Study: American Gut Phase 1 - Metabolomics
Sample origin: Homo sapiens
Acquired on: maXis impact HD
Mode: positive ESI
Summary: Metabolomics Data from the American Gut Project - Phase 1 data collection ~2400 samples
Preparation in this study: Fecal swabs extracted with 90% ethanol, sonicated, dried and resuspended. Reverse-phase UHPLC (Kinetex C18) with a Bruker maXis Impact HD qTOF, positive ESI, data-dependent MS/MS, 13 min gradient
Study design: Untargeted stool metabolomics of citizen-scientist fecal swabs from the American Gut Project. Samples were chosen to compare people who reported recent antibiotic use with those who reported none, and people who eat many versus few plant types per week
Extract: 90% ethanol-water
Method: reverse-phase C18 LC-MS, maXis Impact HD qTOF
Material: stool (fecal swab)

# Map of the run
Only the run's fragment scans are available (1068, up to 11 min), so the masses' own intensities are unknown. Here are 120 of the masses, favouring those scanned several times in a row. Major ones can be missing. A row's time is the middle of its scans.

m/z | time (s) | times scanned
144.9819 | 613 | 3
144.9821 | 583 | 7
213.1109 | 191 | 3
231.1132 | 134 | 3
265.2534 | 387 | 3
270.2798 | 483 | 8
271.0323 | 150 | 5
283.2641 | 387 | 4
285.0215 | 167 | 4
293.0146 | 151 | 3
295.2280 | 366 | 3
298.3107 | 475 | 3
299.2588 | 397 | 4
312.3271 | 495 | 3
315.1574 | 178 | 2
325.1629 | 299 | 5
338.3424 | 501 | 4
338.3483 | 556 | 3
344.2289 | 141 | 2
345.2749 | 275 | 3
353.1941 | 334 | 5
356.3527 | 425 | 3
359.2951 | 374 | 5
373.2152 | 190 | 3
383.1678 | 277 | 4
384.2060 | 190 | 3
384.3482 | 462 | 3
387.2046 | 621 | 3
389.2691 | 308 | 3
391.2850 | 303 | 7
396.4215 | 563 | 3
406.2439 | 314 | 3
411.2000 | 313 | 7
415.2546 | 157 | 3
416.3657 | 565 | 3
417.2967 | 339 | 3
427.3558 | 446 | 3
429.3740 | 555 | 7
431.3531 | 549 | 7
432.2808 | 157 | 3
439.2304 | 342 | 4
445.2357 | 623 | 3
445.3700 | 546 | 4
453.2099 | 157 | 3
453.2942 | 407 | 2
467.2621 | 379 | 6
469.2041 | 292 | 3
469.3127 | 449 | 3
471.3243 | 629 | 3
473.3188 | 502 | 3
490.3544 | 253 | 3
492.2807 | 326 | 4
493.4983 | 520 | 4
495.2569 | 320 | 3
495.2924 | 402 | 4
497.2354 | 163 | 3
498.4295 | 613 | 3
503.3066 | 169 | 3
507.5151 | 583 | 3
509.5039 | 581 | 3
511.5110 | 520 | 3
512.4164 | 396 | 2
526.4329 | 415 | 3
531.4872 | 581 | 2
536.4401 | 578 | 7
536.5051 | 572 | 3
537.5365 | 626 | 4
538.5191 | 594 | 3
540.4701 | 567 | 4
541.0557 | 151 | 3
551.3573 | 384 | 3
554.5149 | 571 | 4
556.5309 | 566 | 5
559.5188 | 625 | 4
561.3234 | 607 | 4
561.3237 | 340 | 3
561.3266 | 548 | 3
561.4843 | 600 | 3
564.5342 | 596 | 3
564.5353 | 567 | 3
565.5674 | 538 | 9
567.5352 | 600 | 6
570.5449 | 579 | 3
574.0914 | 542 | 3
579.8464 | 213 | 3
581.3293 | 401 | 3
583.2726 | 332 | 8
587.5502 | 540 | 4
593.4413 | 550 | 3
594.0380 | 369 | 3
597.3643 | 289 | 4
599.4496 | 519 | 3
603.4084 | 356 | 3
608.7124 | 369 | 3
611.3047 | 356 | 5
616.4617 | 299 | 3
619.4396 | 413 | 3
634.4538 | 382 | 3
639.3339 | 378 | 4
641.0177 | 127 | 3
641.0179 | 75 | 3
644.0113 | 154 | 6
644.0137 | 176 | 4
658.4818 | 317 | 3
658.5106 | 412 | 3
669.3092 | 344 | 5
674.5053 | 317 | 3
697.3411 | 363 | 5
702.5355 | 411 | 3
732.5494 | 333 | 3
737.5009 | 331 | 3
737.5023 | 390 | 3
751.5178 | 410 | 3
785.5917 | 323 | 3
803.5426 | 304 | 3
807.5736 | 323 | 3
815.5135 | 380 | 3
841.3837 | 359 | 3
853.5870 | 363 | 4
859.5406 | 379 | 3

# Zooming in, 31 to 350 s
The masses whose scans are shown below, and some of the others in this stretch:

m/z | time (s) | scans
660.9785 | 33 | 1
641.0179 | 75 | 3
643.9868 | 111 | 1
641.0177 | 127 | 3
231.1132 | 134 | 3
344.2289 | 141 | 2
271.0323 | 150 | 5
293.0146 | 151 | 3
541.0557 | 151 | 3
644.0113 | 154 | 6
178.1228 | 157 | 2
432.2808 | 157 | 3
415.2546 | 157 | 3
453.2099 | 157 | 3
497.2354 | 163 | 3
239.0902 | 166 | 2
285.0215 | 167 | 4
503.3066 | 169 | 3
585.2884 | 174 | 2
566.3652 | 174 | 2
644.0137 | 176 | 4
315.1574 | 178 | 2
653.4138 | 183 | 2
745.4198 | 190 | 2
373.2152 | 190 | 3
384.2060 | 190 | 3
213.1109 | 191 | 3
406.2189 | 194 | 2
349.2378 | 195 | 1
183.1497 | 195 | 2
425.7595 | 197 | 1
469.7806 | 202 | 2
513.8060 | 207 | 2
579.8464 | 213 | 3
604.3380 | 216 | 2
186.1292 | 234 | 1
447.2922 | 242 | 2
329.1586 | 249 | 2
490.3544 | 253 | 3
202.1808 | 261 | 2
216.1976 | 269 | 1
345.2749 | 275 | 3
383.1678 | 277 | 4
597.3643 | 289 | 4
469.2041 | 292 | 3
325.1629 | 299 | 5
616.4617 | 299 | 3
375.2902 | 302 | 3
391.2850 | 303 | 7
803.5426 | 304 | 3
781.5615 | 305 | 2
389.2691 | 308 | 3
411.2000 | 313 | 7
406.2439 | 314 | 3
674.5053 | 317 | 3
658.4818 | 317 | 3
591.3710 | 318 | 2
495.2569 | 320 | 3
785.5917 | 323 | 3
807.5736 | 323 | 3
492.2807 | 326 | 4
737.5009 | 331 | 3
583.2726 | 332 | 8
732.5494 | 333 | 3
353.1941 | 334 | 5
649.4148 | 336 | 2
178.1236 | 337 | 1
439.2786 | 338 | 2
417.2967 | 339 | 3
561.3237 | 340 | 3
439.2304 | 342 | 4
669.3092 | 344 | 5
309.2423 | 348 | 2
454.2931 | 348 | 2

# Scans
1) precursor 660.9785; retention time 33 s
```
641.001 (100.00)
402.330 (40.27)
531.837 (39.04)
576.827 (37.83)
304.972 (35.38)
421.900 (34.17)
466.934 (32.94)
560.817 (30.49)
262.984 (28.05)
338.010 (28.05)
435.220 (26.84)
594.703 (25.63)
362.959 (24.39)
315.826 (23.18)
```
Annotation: Reads as inorganic or metal-containing ion.

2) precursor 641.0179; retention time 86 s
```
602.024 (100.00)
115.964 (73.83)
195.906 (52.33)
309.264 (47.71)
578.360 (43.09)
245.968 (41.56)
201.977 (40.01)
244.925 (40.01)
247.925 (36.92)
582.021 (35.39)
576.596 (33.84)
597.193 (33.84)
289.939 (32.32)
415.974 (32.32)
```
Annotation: Reads as inorganic or metal-containing ion.

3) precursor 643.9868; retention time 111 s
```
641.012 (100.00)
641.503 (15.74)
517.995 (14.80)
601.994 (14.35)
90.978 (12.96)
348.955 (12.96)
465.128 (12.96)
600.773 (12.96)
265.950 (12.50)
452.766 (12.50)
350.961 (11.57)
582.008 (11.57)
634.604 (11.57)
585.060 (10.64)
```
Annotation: Reads as inorganic or metal-containing ion.

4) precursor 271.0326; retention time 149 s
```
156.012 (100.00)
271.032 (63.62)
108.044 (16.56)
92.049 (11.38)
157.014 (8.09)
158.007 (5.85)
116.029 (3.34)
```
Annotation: [M+H]+ of sulfamethizole (C9H10N4O2S2); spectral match. Cc1nnc(NS(=O)(=O)c2ccc(N)cc2)s1.
Assigned peaks:
- 92.049 C6H6N+ (piece *c1ccc(N)cc1)
- 108.044 C6H6NO+
- 156.012 C6H6NO2S+ (piece *S(=O)(=O)c1ccc(N)cc1)
- 271.032 precursor

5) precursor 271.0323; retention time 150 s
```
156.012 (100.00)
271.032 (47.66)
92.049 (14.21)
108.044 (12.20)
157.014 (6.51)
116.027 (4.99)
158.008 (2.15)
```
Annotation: [M+H]+ of sulfamethizole (C9H10N4O2S2); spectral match. Cc1nnc(NS(=O)(=O)c2ccc(N)cc2)s1.
Assigned peaks:
- 92.049 C6H6N+ (piece *c1ccc(N)cc1)
- 108.044 C6H6NO+
- 116.027 C3H6N3S+
- 156.012 C6H6NO2S+ (piece *S(=O)(=O)c1ccc(N)cc1)
- 158.008 C6H8NS2+
- 271.032 precursor

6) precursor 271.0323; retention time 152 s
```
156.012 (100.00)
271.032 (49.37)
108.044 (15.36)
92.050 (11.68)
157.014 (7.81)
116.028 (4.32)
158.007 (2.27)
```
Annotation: sulfamethizole, C9H10N4O2S2, [M+H]+, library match (level 2). SMILES Cc1nnc(NS(=O)(=O)c2ccc(N)cc2)s1.
Assigned peaks:
- 92.050 C6H6N+ (piece *c1ccc(N)cc1)
- 108.044 C6H6NO+
- 116.028 C3H6N3S+
- 156.012 C6H6NO2S+ (piece *S(=O)(=O)c1ccc(N)cc1)
- 271.032 precursor

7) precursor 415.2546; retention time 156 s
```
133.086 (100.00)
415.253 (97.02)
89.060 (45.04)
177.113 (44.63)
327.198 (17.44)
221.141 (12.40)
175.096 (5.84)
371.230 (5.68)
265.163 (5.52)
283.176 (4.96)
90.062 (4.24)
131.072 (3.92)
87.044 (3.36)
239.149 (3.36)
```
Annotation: Nonaethylene glycol, C18H38O10, [M+H]+, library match (level 2). SMILES OCCOCCOCCOCCOCCOCCOCCOCCOCCO.
Assigned peaks:
- 87.044 C4H7O2+
- 89.060 C4H9O2+ (piece *CCOCCO)
- 133.086 C6H13O3+ (piece *CCOCCOCCO)
- 175.096 C8H15O4+
- 239.149 C10H23O6+ (piece *OCCOCCOCCOCCOCCO)
- 265.163 C12H25O6+ (piece *CCOCCOCCOCCOCCOCCO)
- 283.176 C12H27O7+ (piece *OCCOCCOCCOCCOCCOCCO)
- 415.253 precursor

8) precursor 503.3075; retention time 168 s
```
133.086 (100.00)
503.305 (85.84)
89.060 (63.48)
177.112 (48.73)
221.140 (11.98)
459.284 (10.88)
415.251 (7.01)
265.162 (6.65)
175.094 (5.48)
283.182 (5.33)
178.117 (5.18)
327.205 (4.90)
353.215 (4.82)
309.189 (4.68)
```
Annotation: C22H46O12, seen as [M+H]+; assigned to undecaethylene glycol, OCCOCCOCCOCCOCCOCCOCCOCCOCCOCCOCCO.
Structure candidates for C22H46O12 [M+H]+, most likely first:
- 93% undecaethylene glycol, OCCOCCOCCOCCOCCOCCOCCOCCOCCOCCOCCO
- 7% not listed
Assigned peaks:
- 89.060 C4H9O2+ (piece *CCOCCO)
- 133.086 C6H13O3+ (piece *CCOCCOCCO)
- 177.112 C8H17O4+ (piece *CCOCCOCCOCCO)
- 309.189 C14H29O7+ (piece *CCOCCOCCOCCOCCOCCOCCO)
- 353.215 C16H33O8+ (piece *CCOCCOCCOCCOCCOCCOCCOCCO)
- 415.251 C18H39O10+ (piece *OCCOCCOCCOCCOCCOCCOCCOCCOCCO)
- 503.305 precursor

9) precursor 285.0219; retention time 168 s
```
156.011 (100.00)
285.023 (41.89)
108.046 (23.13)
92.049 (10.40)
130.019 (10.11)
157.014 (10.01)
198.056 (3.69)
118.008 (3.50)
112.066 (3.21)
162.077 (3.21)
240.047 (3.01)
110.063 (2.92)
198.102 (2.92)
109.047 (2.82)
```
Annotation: Putatively Sulfachloropyridazine (C10H9ClN4O2S, [M+H]+): Nc1ccc(S(=O)(=O)Nc2ccc(Cl)nn2)cc1 Ambiguous: Sulfaclozine (Nc1ccc(S(=O)(=O)Nc2cncc(Cl)n2)cc1) fits too.
Assigned peaks:
- 92.049 C6H6N+
- 156.011 C6H6NO2S+
- 285.023 precursor

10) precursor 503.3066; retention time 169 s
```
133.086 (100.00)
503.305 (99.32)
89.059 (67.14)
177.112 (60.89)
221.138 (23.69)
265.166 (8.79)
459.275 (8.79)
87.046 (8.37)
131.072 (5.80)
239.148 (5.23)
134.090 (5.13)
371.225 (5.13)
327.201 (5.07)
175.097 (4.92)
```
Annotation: Tentative: undecaethylene glycol (C22H46O12, [M+H]+), OCCOCCOCCOCCOCCOCCOCCOCCOCCOCCOCCO, or a close isomer.
Assigned peaks:
- 89.059 C4H9O2+
- 133.086 C6H13O3+
- 175.097 C8H15O4+
- 177.112 C8H17O4+
- 221.138 C10H21O5+
- 239.148 C10H23O6+
- 327.201 C14H31O8+
- 503.305 precursor

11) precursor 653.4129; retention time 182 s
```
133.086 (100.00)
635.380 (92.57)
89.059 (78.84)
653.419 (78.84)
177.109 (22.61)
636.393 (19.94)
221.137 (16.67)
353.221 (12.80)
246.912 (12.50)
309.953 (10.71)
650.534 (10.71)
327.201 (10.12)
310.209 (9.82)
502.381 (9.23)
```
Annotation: By mass alone: 133.086 C6H13O3+, 89.059 C4H9O2+. Often a marker: 133.086 (polyethylene glycol unit), 89.059 (polyethylene glycol unit); isomers are possible.

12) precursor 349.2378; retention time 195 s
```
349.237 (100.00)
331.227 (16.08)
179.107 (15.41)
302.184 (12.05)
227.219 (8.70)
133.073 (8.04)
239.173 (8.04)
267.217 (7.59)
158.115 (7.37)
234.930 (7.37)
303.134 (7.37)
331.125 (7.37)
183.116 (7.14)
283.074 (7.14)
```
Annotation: Ion formula C21H33O4+; adduct and structure open.

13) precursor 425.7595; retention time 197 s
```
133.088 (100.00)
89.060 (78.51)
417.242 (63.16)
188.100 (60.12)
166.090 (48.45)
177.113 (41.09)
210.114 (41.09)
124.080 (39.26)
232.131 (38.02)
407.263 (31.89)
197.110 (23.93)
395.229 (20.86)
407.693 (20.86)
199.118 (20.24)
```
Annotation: By mass alone: 89.060 C4H9O2+. Often a marker: 89.060 (polyethylene glycol unit); isomers are possible.

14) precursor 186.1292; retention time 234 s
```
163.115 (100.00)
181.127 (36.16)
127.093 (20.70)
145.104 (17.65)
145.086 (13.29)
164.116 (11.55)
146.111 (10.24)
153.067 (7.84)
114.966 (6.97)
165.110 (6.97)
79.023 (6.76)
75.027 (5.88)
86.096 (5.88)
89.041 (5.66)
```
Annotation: By mass alone: 86.096 C5H12N+.

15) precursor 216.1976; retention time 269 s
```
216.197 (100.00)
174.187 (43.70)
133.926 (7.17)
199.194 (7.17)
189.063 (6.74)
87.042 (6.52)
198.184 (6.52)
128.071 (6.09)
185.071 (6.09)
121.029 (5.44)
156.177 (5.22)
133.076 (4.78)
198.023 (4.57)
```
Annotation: Mass differences fit C2H2O to 174.187, C2H4O2 to 156.177.

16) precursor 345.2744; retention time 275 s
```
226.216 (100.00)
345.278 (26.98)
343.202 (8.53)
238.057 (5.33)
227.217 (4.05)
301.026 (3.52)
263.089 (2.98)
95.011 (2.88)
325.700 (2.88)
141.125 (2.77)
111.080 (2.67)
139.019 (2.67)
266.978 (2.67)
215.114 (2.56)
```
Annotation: [M+H]+ of C18H36N2O4; a weak lead is CCCCCCCCCCCC(=O)NCCN(CCO)CC(=O)O or something close to it. This scan alone may not settle the call.
Assigned peaks:
- 226.216 C14H28NO+
- 345.278 precursor

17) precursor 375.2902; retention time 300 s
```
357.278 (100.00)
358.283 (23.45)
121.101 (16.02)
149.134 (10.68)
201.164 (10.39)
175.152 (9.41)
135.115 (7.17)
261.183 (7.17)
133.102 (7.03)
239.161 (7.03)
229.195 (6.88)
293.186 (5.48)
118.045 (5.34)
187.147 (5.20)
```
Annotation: Ion formula C24H39O3+; adduct and structure open.
Assigned peaks:
- 121.101 C9H13+
- 187.147 C14H19+
- 201.164 C15H21+
- 229.195 C17H25+
- 357.278 C24H37O2+ loss of H2O

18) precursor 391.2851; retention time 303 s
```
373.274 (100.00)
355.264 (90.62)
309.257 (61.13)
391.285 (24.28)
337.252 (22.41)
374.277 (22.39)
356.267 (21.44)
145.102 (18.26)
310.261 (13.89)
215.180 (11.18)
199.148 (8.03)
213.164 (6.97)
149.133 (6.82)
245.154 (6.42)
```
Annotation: C24H38O4, seen as [M+H]+. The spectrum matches 12-Ketolithocholic acid, C1CC2C3CCC4CC(O)CCC4(C)C3CC(=O)C2(C)C1C(C)CCC(=O)O (MSI level 2).
Assigned peaks:
- 145.102 C11H13+
- 199.148 C15H19+
- 213.164 C16H21+
- 215.180 C16H23+
- 245.154 C16H21O2+
- 309.257 C23H33+
- 337.252 C24H33O+ loss of 3 H2O
- 355.264 C24H35O2+ loss of 2 H2O
- 373.274 C24H37O3+ loss of H2O
- 391.285 precursor

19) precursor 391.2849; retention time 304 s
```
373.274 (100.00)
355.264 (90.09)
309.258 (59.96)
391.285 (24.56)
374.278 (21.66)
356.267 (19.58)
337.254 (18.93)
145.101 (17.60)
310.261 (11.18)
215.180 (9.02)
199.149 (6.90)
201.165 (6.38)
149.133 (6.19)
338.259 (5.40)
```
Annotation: Level 2: 12-Ketolithocholic acid | C24H38O4 | [M+H]+ | CC(CCC(=O)O)C1CCC2C3CCC4CC(O)CCC4(C)C3CC(=O)C12C.
Assigned peaks:
- 145.101 C11H13+
- 149.133 C11H17+
- 199.149 C15H19+
- 309.258 C23H33+
- 337.254 C24H33O+ loss of 3 H2O
- 355.264 C24H35O2+ loss of 2 H2O
- 373.274 C24H37O3+ loss of H2O
- 391.285 precursor

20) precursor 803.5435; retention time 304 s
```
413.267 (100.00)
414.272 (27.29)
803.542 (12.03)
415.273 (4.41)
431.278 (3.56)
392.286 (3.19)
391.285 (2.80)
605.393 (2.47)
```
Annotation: Comes out with scan 18, and together they fit one molecule, C24H38O4, as [M+H]+ there and [2M+Na]+ here. The ion is then C48H76NaO8+.

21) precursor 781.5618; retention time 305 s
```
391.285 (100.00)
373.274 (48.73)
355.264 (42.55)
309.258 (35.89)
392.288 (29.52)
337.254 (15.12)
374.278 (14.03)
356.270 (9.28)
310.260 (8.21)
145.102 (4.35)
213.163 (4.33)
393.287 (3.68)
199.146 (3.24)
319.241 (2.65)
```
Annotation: Appears at about the same time as scan 18, and the two masses fit one molecule, C24H38O4, as [M+H]+ there and [2M+H]+ here. So this ion is probably C48H77O8+.
Assigned peaks:
- 145.102 C11H13+
- 213.163 C16H21+
- 309.258 C23H33+
- 337.254 C24H33O+
- 355.264 C24H35O2+
- 373.274 C24H37O3+
- 391.285 C24H39O4+

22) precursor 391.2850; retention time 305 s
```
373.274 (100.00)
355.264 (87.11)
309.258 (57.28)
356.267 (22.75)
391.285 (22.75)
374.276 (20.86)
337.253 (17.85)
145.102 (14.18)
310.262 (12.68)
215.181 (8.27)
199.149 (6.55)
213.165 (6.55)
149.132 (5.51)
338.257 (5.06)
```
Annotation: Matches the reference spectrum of 12-Ketolithocholic acid. Formula C24H38O4, ion [M+H]+, structure CC(CCC(=O)O)C1CCC2C3CCC4CC(O)CCC4(C)C3CC(=O)C12C.
Assigned peaks:
- 145.102 C11H13+
- 149.132 C11H17+
- 213.165 C16H21+
- 309.258 C23H33+
- 337.253 C24H33O+ loss of 3 H2O
- 355.264 C24H35O2+ loss of 2 H2O
- 373.274 C24H37O3+ loss of H2O
- 391.285 precursor

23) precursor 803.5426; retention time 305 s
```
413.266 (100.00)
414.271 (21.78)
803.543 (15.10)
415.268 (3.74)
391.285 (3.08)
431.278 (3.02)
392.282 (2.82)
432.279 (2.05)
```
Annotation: Appears at about the same time as scan 18, and together they fit one molecule, C24H38O4, as [M+H]+ there and [2M+Na]+ here. The ion is then C48H76NaO8+.

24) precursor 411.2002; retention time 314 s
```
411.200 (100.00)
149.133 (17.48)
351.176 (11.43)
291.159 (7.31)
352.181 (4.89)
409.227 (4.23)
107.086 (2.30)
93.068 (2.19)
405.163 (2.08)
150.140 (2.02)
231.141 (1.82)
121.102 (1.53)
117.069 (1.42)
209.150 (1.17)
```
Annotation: Likely formula C19H32O8 ([M+Na]+, ion C19H32NaO8+). Likely class: Carboxylic acids and derivatives.
Assigned peaks:
- 107.086 C8H11+
- 117.069 C9H9+
- 121.102 C9H13+
- 149.133 C11H17+
- 209.150 C11H22NaO2+
- 291.159 C17H23O4+
- 351.176 C17H28NaO6+ loss of C2H4O2
- 411.200 precursor

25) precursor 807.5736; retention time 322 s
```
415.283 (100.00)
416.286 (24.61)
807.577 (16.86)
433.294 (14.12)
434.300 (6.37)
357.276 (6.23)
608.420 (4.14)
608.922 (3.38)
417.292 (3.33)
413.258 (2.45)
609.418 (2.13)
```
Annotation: Ion formula C48H80NaO8+; adduct and structure open. Likely class: Steroids and steroid derivatives.

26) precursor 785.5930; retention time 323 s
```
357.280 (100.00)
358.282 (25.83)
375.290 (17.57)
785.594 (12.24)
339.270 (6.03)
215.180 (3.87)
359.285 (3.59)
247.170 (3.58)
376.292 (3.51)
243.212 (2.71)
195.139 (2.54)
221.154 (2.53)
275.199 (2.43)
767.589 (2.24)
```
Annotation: Ion formula C48H81O8+; adduct and structure open.
Assigned peaks:
- 357.280 C24H37O2+
- 375.290 C24H39O3+
- 785.594 precursor

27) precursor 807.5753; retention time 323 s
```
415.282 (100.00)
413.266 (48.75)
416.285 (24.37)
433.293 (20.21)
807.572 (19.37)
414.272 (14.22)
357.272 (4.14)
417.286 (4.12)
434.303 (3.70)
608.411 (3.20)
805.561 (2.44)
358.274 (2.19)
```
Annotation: Ion formula C48H80NaO8+; adduct and structure open.

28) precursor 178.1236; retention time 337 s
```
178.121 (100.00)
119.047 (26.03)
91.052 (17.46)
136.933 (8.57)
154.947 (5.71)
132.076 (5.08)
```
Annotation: Ion formula C11H16NO+; adduct and structure open. This scan alone may not settle the call.

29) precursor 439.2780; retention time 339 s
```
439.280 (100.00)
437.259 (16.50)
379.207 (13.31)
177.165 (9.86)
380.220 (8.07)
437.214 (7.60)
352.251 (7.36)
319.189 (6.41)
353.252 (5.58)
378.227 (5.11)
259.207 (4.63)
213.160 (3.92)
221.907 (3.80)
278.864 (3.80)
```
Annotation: Not annotated.

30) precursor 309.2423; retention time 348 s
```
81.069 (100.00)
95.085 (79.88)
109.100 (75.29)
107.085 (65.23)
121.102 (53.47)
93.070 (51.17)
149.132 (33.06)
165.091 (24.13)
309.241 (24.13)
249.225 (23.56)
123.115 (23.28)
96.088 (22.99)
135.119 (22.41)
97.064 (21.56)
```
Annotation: Ion formula C19H33O3+; adduct and structure open.
Assigned peaks:
- 93.070 C7H9+
- 95.085 C7H11+
- 107.085 C8H11+
- 109.100 C8H13+
- 149.132 C11H17+
- 165.091 C10H13O2+
- 309.241 precursor

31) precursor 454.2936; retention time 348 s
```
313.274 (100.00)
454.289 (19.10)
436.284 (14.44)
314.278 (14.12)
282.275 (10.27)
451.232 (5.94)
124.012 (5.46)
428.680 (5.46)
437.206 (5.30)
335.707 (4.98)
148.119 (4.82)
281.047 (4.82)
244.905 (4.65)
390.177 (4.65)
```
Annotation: LPE 16:0, C21H44NO7P, [M+H]+; lysophosphatidylethanolamine by its class-specific fragments.
Assigned peaks:
- 313.274 C19H37O3+
- 436.284 C21H43NO6P+ loss of H2O
- 454.289 precursor

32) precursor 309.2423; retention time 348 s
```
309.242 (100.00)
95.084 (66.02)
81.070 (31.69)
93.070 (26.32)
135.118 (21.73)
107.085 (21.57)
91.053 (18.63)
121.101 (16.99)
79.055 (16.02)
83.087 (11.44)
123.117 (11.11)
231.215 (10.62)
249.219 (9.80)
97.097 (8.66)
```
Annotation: Ion formula C19H33O3+; adduct and structure open.
Assigned peaks:
- 79.055 C6H7+
- 81.070 C6H9+
- 91.053 C7H7+
- 93.070 C7H9+
- 95.084 C7H11+
- 107.085 C8H11+
- 121.101 C9H13+
- 123.117 C9H15+
- 135.118 C10H15+
- 249.219 C17H29O+ loss of C2H4O2
- 309.242 precursor

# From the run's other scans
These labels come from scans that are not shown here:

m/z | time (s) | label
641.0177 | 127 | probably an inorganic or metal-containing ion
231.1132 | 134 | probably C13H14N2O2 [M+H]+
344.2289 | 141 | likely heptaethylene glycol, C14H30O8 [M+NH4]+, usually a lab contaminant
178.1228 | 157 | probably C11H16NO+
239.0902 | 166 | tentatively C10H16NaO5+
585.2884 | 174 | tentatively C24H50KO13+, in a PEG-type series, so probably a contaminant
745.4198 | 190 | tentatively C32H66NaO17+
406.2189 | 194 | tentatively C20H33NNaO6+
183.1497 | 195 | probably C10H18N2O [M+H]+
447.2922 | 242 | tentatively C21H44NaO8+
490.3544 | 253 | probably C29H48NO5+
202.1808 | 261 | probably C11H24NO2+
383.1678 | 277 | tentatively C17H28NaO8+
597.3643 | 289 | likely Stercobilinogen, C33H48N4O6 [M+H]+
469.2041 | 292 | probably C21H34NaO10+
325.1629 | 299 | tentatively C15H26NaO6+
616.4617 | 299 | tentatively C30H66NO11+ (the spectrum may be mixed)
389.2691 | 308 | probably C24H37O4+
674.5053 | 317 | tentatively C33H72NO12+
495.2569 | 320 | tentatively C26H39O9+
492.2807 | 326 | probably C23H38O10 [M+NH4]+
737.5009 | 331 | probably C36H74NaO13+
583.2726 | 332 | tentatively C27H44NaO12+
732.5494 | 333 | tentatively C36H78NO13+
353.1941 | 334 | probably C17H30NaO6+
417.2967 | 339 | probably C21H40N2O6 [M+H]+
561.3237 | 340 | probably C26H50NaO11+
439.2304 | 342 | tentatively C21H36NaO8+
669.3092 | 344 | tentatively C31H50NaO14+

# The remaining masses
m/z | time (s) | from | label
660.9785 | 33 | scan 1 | probably an inorganic or metal-containing ion
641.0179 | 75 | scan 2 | probably an inorganic or metal-containing ion
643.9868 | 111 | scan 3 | probably an inorganic or metal-containing ion
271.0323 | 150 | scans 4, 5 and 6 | putatively sulfamethizole, C9H10N4O2S2 [M+H]+, often an added standard
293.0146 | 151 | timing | probably [M+Na]+ of the molecule that gives 271.0323 (putatively sulfamethizole), often an added standard
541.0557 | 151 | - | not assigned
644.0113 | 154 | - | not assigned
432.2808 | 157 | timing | probably [M+NH4]+ of the molecule that gives 415.2546 (putatively Nonaethylene glycol), usually a lab contaminant
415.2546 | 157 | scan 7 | putatively Nonaethylene glycol, C18H38O10 [M+H]+, usually a lab contaminant
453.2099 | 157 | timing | probably [M+K]+ of the molecule that gives 415.2546 (putatively Nonaethylene glycol), usually a lab contaminant
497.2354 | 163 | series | likely a PEG-type polymer or detergent, one of a series 44.026 Da apart in neutral mass
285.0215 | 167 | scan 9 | putatively Sulfachloropyridazine or an isomer, C10H9ClN4O2S [M+H]+, often an added standard
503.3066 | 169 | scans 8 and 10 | undecaethylene glycol, C22H46O12 [M+H]+, usually a lab contaminant
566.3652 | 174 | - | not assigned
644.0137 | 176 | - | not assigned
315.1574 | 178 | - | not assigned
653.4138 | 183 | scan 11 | not assigned
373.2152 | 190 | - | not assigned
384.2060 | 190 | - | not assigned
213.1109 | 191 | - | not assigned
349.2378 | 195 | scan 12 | probably C21H33O4+
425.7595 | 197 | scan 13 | not assigned
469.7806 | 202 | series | likely a PEG-type polymer or detergent, one of a series 44.026 Da apart in neutral mass
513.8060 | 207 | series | likely a PEG-type polymer or detergent, one of a series 44.026 Da apart in neutral mass
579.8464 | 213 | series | likely a PEG-type polymer or detergent, one of a series 44.026 Da apart in neutral mass
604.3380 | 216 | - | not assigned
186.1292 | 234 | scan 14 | not assigned
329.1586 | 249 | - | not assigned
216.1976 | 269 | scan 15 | not assigned
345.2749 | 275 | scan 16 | tentatively CCCCCCCCCCCC(=O)NCCN(CCO)CC(=O)O or an isomer, C18H36N2O4 [M+H]+, usually a lab contaminant
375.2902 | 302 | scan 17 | C24H39O3+
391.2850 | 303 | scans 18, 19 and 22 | putatively 12-Ketolithocholic acid, C24H38O4 [M+H]+
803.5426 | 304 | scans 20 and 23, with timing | probably [2M+Na]+ of the molecule that gives 391.2850 (putatively 12-Ketolithocholic acid)
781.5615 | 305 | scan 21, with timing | probably [2M+H]+ of the molecule that gives 391.2850 (putatively 12-Ketolithocholic acid)
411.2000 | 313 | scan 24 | probably C19H32O8 [M+Na]+
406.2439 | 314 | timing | probably [M+NH4]+ of the molecule that gives 411.2000 (C19H32O8)
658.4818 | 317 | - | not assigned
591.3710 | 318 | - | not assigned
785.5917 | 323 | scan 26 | C48H81O8+
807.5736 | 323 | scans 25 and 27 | C48H80NaO8+
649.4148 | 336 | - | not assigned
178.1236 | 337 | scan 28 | probably C11H16NO+
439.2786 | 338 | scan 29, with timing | probably [M+Na]+ of the molecule that gives 417.2967 (C21H40N2O6)
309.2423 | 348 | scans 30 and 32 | C19H33O3+
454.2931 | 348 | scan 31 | LPE 16:0, C21H44NO7P [M+H]+

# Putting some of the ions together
- At 150 s, 2 masses probably come from one molecule, putatively sulfamethizole (C9H10N4O2S2), often an added standard: 271.0323 [M+H]+ and 293.0146 [M+Na]+.
- At 157 s, 3 masses probably come from one molecule, putatively Nonaethylene glycol (C18H38O10), usually a lab contaminant: 415.2546 [M+H]+, 432.2808 [M+NH4]+ and 453.2099 [M+K]+.
- At 303 s, 3 masses probably come from one molecule, putatively 12-Ketolithocholic acid (C24H38O4): 391.2850 [M+H]+, 781.5615 [2M+H]+ and 803.5426 [2M+Na]+.
- At 313 s, 2 masses probably come from one molecule, C19H32O8: 411.2000 [M+Na]+ and 406.2439 [M+NH4]+.
- At 339 s, 2 masses probably come from one molecule, C21H40N2O6: 417.2967 [M+H]+ and 439.2786 [M+Na]+.